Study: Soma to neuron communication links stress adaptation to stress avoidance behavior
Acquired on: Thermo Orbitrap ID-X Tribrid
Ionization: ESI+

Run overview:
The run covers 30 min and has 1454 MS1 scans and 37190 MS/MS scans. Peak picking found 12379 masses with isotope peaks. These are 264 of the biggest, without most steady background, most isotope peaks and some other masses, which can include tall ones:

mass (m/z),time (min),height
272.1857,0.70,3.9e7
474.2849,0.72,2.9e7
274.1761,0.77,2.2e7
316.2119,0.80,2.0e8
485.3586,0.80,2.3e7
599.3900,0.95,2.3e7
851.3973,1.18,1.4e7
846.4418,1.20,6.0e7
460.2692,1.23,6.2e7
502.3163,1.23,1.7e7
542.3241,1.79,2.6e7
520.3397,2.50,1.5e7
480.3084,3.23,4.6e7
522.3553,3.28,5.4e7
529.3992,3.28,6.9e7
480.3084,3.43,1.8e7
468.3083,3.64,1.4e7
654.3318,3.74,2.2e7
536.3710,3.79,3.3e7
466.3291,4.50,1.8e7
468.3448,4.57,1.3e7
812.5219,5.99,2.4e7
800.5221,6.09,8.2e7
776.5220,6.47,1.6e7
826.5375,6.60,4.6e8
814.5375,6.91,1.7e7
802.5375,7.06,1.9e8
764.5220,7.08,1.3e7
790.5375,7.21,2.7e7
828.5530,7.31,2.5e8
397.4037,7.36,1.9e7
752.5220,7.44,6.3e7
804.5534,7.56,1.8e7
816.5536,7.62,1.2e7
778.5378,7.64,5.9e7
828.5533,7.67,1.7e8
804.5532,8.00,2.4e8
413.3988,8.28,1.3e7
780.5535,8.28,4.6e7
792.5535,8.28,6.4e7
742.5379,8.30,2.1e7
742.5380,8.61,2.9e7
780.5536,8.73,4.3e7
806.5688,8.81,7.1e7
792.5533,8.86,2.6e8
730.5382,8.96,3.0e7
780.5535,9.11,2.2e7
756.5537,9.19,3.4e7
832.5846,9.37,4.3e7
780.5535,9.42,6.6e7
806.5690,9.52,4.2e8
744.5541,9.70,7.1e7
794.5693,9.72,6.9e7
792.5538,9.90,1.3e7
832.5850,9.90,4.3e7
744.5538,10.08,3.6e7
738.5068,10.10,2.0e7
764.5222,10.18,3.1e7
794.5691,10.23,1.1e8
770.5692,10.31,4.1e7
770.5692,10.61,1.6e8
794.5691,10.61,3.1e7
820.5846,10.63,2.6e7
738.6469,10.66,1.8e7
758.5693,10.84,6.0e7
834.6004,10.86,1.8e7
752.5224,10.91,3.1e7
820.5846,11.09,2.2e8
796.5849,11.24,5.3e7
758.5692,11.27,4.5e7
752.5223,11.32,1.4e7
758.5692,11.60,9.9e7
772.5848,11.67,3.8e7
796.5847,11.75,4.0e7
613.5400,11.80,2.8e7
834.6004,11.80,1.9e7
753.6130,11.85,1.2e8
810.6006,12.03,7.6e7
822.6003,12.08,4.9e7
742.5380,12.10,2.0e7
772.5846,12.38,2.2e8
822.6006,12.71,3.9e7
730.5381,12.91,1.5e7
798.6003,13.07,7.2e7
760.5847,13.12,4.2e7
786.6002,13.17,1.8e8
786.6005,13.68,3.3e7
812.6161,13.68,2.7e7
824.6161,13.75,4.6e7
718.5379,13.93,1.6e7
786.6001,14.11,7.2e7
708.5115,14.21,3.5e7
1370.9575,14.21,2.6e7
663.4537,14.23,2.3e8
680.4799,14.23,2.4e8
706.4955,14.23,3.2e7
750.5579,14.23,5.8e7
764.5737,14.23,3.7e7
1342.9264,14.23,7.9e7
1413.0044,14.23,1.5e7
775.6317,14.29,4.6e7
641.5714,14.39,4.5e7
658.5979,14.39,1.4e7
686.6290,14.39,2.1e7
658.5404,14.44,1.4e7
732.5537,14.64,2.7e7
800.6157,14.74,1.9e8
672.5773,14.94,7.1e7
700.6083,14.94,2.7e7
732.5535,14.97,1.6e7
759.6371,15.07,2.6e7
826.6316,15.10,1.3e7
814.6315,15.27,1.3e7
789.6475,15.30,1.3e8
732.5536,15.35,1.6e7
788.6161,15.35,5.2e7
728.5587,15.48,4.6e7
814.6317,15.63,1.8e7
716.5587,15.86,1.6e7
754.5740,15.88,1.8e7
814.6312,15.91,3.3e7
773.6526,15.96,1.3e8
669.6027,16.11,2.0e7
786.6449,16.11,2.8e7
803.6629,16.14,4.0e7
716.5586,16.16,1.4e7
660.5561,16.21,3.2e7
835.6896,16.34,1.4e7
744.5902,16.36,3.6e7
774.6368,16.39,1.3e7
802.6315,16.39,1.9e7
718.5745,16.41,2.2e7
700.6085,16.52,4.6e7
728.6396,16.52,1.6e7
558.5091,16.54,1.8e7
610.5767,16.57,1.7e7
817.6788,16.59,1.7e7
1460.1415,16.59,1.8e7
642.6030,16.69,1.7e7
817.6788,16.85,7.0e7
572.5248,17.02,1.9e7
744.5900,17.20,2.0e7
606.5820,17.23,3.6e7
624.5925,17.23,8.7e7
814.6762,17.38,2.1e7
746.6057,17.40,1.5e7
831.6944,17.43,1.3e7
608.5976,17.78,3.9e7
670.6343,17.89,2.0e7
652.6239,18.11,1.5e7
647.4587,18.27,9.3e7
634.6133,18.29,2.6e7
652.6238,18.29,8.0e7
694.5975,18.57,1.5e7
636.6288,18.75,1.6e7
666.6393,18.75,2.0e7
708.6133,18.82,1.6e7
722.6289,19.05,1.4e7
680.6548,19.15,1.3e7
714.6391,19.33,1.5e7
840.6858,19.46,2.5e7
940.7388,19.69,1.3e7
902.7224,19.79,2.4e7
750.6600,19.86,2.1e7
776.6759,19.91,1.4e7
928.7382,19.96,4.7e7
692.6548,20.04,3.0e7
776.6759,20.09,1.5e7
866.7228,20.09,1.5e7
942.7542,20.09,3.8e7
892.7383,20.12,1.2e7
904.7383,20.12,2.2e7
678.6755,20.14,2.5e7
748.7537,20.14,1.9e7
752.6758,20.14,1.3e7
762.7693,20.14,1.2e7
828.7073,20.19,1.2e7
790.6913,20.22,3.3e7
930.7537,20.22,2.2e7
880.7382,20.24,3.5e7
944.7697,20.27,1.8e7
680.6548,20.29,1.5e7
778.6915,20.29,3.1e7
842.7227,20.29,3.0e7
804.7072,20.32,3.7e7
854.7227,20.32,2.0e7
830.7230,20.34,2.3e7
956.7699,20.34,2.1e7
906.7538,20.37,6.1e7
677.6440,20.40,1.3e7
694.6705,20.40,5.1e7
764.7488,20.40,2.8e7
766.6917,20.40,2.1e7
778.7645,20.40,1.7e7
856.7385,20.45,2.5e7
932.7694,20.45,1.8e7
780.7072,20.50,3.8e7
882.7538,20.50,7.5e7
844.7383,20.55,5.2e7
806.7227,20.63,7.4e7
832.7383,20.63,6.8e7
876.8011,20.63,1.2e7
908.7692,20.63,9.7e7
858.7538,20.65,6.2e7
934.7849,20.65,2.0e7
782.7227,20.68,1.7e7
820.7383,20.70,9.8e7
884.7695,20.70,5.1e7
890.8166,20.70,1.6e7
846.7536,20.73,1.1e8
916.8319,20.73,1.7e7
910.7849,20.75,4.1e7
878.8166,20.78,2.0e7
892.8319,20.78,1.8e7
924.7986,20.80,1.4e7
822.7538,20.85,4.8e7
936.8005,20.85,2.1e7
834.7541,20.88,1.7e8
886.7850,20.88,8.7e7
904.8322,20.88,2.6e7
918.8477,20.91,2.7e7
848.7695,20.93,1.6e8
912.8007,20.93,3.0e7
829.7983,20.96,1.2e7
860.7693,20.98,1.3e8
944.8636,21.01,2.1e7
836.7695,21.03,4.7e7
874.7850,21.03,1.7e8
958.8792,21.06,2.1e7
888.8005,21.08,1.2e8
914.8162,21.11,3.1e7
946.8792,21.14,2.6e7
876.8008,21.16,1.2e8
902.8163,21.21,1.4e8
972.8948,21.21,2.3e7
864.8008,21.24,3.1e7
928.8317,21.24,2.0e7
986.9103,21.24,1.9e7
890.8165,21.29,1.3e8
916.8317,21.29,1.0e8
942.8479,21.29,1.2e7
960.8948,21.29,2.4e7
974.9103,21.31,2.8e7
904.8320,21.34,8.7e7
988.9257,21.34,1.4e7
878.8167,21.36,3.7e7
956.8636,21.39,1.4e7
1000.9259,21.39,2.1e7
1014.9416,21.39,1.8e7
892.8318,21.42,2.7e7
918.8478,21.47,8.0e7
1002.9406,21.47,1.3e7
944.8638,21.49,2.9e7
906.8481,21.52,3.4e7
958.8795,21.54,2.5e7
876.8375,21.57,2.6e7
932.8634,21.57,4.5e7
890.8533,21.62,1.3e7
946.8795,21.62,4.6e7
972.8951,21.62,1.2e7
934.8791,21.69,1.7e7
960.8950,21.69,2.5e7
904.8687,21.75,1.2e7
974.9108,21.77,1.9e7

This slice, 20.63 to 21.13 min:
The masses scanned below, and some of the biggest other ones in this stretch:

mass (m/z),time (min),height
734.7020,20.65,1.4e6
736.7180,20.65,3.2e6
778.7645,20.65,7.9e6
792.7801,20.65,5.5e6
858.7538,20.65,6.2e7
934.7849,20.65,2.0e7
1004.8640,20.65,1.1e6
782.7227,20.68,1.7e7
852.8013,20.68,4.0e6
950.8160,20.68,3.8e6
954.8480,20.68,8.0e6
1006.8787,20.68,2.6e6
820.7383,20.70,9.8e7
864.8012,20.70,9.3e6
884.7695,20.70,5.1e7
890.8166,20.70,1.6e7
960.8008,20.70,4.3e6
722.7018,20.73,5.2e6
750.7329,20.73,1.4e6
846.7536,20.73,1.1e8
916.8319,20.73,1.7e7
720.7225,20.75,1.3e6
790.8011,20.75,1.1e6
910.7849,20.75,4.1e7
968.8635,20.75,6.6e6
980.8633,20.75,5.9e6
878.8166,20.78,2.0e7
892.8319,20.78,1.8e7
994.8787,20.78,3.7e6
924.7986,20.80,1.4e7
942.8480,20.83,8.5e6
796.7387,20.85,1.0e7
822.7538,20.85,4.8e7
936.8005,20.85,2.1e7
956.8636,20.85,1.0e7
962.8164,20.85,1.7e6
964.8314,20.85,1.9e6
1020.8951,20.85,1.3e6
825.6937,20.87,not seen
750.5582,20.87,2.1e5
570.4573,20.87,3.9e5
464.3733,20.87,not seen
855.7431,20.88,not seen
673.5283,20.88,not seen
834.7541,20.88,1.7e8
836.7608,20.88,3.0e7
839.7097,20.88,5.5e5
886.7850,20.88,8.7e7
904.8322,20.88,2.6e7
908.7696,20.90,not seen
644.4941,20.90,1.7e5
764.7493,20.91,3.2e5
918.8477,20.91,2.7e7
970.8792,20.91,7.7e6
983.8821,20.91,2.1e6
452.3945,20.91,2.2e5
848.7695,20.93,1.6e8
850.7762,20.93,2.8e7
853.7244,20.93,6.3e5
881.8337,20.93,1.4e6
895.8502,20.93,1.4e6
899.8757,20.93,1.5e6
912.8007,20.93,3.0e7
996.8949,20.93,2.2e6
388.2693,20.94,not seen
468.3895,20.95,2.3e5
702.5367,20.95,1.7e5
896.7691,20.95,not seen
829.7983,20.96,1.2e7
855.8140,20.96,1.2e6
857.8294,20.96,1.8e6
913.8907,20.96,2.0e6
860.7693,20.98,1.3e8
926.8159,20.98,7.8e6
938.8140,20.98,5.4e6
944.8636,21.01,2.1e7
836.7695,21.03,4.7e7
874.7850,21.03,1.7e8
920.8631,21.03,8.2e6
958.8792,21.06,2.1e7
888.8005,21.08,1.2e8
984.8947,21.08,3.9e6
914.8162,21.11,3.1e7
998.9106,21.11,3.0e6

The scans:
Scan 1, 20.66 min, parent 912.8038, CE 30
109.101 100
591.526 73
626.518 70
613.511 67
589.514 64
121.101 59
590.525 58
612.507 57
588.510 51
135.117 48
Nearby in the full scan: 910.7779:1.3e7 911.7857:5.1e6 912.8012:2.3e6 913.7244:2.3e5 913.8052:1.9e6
The ion is C58H106NO6+.

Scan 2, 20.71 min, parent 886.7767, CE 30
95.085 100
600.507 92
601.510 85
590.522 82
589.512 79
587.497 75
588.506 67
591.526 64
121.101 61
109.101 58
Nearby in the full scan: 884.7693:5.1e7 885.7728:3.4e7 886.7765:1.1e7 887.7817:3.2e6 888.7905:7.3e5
The ion is C56H102NO6+. What was isolated is the M+2 isotope of that ion.

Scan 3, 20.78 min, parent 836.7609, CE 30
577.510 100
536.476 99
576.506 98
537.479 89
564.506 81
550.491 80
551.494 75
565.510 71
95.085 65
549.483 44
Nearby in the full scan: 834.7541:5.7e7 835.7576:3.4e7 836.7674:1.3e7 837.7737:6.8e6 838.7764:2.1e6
The ion is C52H100NO6+. What was isolated is the M+2 isotope of that ion.

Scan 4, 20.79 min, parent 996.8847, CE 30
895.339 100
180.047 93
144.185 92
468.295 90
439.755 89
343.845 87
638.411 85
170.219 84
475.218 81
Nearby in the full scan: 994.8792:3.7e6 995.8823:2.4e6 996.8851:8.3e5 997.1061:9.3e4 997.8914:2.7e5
Tentative composition C64H116NO6+. What was isolated is the M+2 isotope of that ion.

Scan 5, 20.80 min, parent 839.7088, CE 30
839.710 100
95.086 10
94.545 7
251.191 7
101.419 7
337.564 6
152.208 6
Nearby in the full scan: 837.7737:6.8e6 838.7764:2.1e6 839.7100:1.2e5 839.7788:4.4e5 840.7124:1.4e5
The ion is C52H96NaO6+. Another ion of the same compound would help confirm this. The spectrum may be mixed.

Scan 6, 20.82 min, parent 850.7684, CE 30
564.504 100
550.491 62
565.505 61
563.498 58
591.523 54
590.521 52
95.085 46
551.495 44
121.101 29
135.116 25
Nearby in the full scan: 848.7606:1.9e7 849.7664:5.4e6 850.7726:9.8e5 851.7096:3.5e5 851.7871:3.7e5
Tentative composition C53H102NO6+. What was isolated is the M+2 isotope of that ion.

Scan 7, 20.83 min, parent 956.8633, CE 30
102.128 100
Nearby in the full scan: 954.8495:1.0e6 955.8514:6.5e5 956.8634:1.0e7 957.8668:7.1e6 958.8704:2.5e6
Tentative composition C61H114NO6+.

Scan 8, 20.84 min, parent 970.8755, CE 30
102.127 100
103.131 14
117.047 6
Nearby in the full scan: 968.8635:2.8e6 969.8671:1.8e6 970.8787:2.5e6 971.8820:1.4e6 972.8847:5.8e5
Tentative composition C62H116NO6+.

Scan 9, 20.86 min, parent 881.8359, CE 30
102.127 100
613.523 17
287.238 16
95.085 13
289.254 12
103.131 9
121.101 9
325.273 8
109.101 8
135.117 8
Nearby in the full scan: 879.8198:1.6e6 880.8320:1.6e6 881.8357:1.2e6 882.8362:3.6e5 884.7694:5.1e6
The ion is C55H110NO6+. What was isolated is the M+1 isotope of that ion.

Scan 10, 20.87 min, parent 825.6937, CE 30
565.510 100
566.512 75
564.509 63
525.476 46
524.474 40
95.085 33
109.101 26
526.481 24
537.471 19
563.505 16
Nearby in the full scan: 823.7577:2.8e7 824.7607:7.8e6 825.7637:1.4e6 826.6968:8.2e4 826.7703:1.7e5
The ion is C51H94NaO6+. Much of the strong signal is not assigned to this ion.

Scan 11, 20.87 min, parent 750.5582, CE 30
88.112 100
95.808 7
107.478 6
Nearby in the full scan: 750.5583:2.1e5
Tentative composition C36H80NO14+. Another ion of the same compound would help confirm this.
Peak formulas, by exact mass: m/z 88.112 C5H14N+

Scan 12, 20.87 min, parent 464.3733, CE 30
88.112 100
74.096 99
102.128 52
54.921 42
The ion is C28H50NO4+.
Peak formulas, by exact mass: m/z 102.128 C6H16N+; m/z 88.112 C5H14N+; m/z 74.096 C4H12N+

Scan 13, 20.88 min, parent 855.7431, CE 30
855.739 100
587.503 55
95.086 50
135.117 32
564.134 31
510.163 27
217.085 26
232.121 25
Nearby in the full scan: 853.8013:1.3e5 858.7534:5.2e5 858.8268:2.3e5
Tentative composition C55H99O6+.
Peak formulas, by exact mass: m/z 855.739 C55H99O6+ precursor; m/z 587.503 C38H67O4+; m/z 217.085 C13H13O3+; m/z 135.117 C10H15+; m/z 95.086 C7H11+

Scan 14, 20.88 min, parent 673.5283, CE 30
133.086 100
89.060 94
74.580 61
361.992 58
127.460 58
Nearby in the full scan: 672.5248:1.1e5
Ion C34H74NO11+, likely [M+NH4]+ of C34H70O11; structure open. What was isolated is the M+1 isotope of that ion.

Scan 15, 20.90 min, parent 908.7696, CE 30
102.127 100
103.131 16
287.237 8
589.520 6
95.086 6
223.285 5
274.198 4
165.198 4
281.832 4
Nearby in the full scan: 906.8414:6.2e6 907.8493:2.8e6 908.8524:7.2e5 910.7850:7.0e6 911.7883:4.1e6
The ion is C56H103NNaO6+. Another ion of the same compound would help confirm this.
Peak formulas, by exact mass: m/z 287.237 C20H31O+; m/z 102.127 C6H16N+; m/z 95.086 C7H11+

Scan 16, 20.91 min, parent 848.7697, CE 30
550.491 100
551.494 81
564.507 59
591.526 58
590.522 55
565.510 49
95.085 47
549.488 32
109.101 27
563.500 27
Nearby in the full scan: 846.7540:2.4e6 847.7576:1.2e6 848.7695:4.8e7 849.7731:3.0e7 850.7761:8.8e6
triacylglycerol; TG 50:2; C53H98O6; [M+NH4]+.
Peak formulas, by exact mass: m/z 549.488 C35H65O4+; m/z 109.101 C8H13+; m/z 95.085 C7H11+

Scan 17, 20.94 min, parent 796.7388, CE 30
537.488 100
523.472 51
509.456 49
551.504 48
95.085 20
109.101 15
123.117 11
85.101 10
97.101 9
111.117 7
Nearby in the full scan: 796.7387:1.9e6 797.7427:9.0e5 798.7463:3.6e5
Lipid: TG 46:0 (C49H94O6, [M+NH4]+). Sum composition; the individual chains are not resolved.
Peak formulas, by exact mass: m/z 537.488 C34H65O4+; m/z 523.472 C33H63O4+; m/z 509.456 C32H61O4+; m/z 123.117 C9H15+; m/z 111.117 C8H15+; m/z 109.101 C8H13+; m/z 97.101 C7H13+; m/z 95.085 C7H11+; m/z 85.101 C6H13+

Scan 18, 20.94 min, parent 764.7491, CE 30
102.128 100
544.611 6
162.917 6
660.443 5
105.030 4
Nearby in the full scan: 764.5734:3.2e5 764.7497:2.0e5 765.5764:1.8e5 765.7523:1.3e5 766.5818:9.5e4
Tentative composition C49H98NO4+. This scan alone may not settle the call. The spectrum may be mixed.

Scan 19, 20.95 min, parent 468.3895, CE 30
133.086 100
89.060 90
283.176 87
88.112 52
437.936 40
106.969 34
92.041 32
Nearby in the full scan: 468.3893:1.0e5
Tentative composition C24H54NO7+. Class: Organooxygen compounds.

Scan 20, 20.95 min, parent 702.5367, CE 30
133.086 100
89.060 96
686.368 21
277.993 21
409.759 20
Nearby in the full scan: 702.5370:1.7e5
Tentative composition C35H76NO12+. This scan alone may not settle the call.
Peak formulas, by exact mass: m/z 133.086 C6H13O3+; m/z 89.060 C4H9O2+

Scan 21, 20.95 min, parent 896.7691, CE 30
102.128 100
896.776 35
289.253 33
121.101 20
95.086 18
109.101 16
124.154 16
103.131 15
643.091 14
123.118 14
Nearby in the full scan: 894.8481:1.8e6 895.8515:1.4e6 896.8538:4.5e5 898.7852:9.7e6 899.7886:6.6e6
Tentative composition C55H103NNaO6+. Another ion of the same compound would help confirm this.

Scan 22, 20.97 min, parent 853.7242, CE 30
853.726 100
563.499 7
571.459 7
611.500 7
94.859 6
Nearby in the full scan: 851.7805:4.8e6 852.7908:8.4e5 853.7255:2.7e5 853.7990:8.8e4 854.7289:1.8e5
Appears at about the same time as scan 16, and the two masses fit one molecule, C53H98O6, as [M+NH4]+ there and [M+Na]+ here. That would make the ion C53H98NaO6+.
Peak formulas, by exact mass: m/z 853.726 C53H98NaO6+ precursor; m/z 611.500 C38H68NaO4+; m/z 563.499 C34H68NaO4+

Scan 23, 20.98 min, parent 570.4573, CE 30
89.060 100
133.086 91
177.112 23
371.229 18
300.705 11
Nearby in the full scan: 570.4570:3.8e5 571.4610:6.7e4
Ion C29H64NO9+, likely [M+NH4]+ of C29H60O9; structure open. Class: Organooxygen compounds.
Candidates for C29H60O9 [M+NH4]+, with the chance of each: CCCCCCCCCCCC(C)OCCOCCOCCOCCOCCOCCOCCOCCO, p=0.26; CCCCCCCCCCCCCOCCOCCOCCOCCOCCOCCOCCOCCO, p=0.14; CCCCCCCCCCC(CC)OCCOCCOCCOCCOCCOCCOCCOCCO (in silico), p=0.04; CCCCCCC(CCCCCC)OCCOCCOCCOCCOCCOCCOCCOCCO (in silico), p=0.03; none of these, p=0.53
Peak formulas, by exact mass: m/z 177.112 C8H17O4+; m/z 133.086 C6H13O3+; m/z 89.060 C4H9O2+

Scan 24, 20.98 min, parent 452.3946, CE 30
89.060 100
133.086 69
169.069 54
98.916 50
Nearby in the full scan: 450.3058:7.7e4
Tentative composition C24H54NO6+. This scan alone may not settle the call.
Candidates for C24H50O6 [M+NH4]+, with the chance of each: CCCCCCCCCCCCCCOCCOCCOCCOCCOCCO, p=0.17; none of these, p=0.83

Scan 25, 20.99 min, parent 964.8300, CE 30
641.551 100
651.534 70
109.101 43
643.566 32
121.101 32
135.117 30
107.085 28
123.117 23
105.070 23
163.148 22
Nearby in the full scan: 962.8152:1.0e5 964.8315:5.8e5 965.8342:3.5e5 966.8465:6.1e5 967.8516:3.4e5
Level 3: TG 59:7 | C62H106O6 | [M+NH4]+.
Peak formulas, by exact mass: m/z 651.534 C43H71O4+; m/z 643.566 C42H75O4+; m/z 163.148 C12H19+; m/z 135.117 C10H15+; m/z 123.117 C9H15+; m/z 121.101 C9H13+; m/z 109.101 C8H13+; m/z 107.085 C8H11+; m/z 105.070 C8H9+

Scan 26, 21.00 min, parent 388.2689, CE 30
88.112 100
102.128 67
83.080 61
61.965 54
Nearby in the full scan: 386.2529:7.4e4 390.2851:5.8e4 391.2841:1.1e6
Tentative composition C20H38NO6+. Another ion of the same compound would help confirm this.
Peak formulas, by exact mass: m/z 102.128 C6H16N+; m/z 88.112 C5H14N+

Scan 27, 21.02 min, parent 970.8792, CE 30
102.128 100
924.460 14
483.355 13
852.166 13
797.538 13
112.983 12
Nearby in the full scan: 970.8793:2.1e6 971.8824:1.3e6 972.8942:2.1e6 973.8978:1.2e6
Tentative composition C62H116NO6+.
Peak formulas, by exact mass: m/z 483.355 C27H49NO6+•

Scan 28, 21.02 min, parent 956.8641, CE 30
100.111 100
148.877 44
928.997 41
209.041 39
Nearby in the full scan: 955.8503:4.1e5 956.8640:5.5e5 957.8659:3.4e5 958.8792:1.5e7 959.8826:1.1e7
The ion is C61H114NO6+. Much of the strong signal is not assigned to this ion.

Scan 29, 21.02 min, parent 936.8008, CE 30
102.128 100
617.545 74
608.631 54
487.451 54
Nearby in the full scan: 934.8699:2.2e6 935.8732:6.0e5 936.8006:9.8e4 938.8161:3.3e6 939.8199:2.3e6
The ion is C58H107NNaO6+. Another ion of the same compound would help confirm this.
Peak formulas, by exact mass: m/z 487.451 C33H59O2+; m/z 102.128 C6H16N+

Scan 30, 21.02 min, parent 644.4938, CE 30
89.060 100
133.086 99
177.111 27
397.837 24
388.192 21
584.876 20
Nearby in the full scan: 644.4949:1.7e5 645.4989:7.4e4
Ion C32H70NO11+, likely [M+NH4]+ of C32H66O11; structure open. Class: Organooxygen compounds.
Candidates for C32H66O11 [M+NH4]+, with the chance of each: CCCCCCCCCCCCOCCOCCOCCOCCOCCOCCOCCOCCOCCOCCO, p=0.37; CC(C)CC(C)CC(CC(C)C)OCCOCCOCCOCCOCCOCCOCCOCCOCCOCCO, p=0.06; CCCCCCCCCCC(C)OCCOCCOCCOCCOCCOCCOCCOCCOCCOCCO (in silico), p=0.04; none of these, p=0.53
Peak formulas, by exact mass: m/z 177.111 C8H17O4+; m/z 133.086 C6H13O3+; m/z 89.060 C4H9O2+

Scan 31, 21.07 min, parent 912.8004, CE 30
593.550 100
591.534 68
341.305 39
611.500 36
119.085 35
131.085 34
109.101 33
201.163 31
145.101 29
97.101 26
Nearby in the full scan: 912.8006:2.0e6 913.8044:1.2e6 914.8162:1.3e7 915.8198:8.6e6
triacylglycerol; TG 55:5; C58H102O6; [M+NH4]+. Only the total of carbons and double bonds is known.
Peak formulas, by exact mass: m/z 593.550 C38H73O4+; m/z 591.534 C38H71O4+; m/z 341.305 C21H41O3+; m/z 201.163 C15H21+; m/z 145.101 C11H13+; m/z 131.085 C10H11+; m/z 119.085 C9H11+; m/z 109.101 C8H13+; m/z 97.101 C7H13+

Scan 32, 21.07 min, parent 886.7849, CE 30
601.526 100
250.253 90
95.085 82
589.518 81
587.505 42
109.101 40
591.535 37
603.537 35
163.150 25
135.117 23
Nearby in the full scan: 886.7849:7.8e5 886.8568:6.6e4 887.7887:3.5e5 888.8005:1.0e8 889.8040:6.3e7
The ion is C56H104NO6+. Class: Glycerolipids.
Peak formulas, by exact mass: m/z 589.518 C38H69O4+; m/z 250.253 C17H32N+; m/z 135.117 C10H15+; m/z 109.101 C8H13+; m/z 95.085 C7H11+

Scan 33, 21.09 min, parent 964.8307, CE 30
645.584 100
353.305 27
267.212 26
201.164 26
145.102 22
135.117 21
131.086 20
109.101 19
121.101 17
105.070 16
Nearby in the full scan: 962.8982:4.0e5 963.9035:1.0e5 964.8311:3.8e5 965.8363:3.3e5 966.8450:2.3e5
The ion is C62H110NO6+. Class: Glycerolipids.
Peak formulas, by exact mass: m/z 645.584 C45H75NO+•; m/z 353.305 C22H41O3+; m/z 201.164 C15H21+; m/z 145.102 C11H13+; m/z 135.117 C10H15+; m/z 131.086 C10H11+; m/z 121.101 C9H13+; m/z 109.101 C8H13+; m/z 105.070 C8H9+

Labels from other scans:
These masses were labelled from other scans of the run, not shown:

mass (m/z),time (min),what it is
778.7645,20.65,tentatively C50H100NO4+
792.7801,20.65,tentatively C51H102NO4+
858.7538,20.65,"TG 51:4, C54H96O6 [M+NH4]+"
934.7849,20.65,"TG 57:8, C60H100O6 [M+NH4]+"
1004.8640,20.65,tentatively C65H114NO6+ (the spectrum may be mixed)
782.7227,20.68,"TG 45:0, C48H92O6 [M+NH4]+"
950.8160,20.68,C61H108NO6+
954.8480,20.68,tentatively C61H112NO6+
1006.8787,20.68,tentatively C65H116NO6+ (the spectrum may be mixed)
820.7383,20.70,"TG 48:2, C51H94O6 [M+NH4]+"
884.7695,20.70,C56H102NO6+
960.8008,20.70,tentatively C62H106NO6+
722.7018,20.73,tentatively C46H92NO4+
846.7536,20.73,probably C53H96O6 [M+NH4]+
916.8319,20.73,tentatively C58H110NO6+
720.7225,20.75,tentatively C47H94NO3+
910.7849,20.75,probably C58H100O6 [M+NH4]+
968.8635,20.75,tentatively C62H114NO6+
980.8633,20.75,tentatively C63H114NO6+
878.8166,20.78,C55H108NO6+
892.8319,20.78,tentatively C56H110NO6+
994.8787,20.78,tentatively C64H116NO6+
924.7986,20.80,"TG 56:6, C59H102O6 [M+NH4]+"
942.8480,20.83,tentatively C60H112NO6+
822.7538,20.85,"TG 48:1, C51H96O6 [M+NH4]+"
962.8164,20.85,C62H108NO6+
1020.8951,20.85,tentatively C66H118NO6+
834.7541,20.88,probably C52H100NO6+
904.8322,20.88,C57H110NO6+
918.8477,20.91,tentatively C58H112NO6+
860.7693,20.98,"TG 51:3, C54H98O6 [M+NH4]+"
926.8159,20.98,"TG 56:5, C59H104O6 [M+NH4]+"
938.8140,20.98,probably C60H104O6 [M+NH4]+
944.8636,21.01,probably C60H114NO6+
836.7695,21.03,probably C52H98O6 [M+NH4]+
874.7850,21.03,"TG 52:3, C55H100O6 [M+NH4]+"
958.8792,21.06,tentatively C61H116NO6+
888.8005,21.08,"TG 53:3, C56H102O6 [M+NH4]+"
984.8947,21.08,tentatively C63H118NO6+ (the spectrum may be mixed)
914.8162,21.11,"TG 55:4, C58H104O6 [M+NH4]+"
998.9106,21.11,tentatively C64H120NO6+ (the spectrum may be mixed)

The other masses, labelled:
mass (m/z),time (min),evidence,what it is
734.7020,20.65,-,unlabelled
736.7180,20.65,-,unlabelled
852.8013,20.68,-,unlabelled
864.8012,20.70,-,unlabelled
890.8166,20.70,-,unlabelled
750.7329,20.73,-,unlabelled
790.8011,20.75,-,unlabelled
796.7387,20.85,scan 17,"TG 46:0, C49H94O6 [M+NH4]+"
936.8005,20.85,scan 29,probably C58H107NNaO6+
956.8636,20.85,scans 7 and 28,tentatively C61H114NO6+
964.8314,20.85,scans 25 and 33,"TG 59:7, C62H106O6 [M+NH4]+"
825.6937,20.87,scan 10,"probably C51H94NaO6+ (the spectrum may be mixed) (not in the survey scan, so doubtful)"
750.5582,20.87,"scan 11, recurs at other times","tentatively C36H80NO14+ (perhaps background, or a peak's tail)"
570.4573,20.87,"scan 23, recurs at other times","probably C29H60O9 [M+NH4]+ (perhaps background, or a peak's tail)"
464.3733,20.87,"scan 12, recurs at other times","C28H50NO4+ (not in the survey scan, so doubtful) (perhaps background, or a peak's tail)"
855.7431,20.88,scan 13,"tentatively C55H99O6+ (not in the survey scan, so doubtful)"
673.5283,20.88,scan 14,"perhaps an isotope peak of C34H74NO11+ (not in the survey scan, so doubtful)"
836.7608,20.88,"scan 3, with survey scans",probably an isotope peak of 834.7541
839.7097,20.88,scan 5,probably C52H96NaO6+ (the spectrum may be mixed)
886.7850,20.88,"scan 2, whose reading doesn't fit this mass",unlabelled
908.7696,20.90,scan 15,"probably C56H103NNaO6+ (not in the survey scan, so doubtful)"
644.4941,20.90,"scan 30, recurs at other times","probably C32H66O11 [M+NH4]+ (perhaps background, or a peak's tail)"
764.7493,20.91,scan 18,tentatively C49H98NO4+ (the spectrum may be mixed)
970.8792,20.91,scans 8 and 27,tentatively C62H116NO6+
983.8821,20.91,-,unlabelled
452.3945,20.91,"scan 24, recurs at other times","tentatively C24H54NO6+ (perhaps background, or a peak's tail)"
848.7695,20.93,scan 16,"TG 50:2, C53H98O6 [M+NH4]+"
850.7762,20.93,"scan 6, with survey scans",probably an isotope peak of 848.7695
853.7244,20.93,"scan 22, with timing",probably [M+Na]+ of the molecule that gives 848.7695 (TG 50:2)
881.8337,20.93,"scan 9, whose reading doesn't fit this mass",unlabelled
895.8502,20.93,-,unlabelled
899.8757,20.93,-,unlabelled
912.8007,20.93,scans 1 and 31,"TG 55:5, C58H102O6 [M+NH4]+"
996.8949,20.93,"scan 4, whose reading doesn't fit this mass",unlabelled
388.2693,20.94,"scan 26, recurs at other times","tentatively C20H38NO6+ (not in the survey scan, so doubtful) (perhaps background, or a peak's tail)"
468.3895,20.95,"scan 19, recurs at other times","tentatively C24H54NO7+ (perhaps background, or a peak's tail)"
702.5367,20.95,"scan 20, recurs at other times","tentatively C35H76NO12+ (perhaps background, or a peak's tail)"
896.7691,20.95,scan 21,"tentatively C55H103NNaO6+ (not in the survey scan, so doubtful)"
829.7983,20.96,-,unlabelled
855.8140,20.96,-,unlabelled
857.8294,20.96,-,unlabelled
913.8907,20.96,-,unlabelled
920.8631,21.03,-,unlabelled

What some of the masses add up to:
- At 20.93 min, 2 masses probably come from one molecule, TG 50:2 (C53H98O6): 848.7695 [M+NH4]+ and 853.7244 [M+Na]+.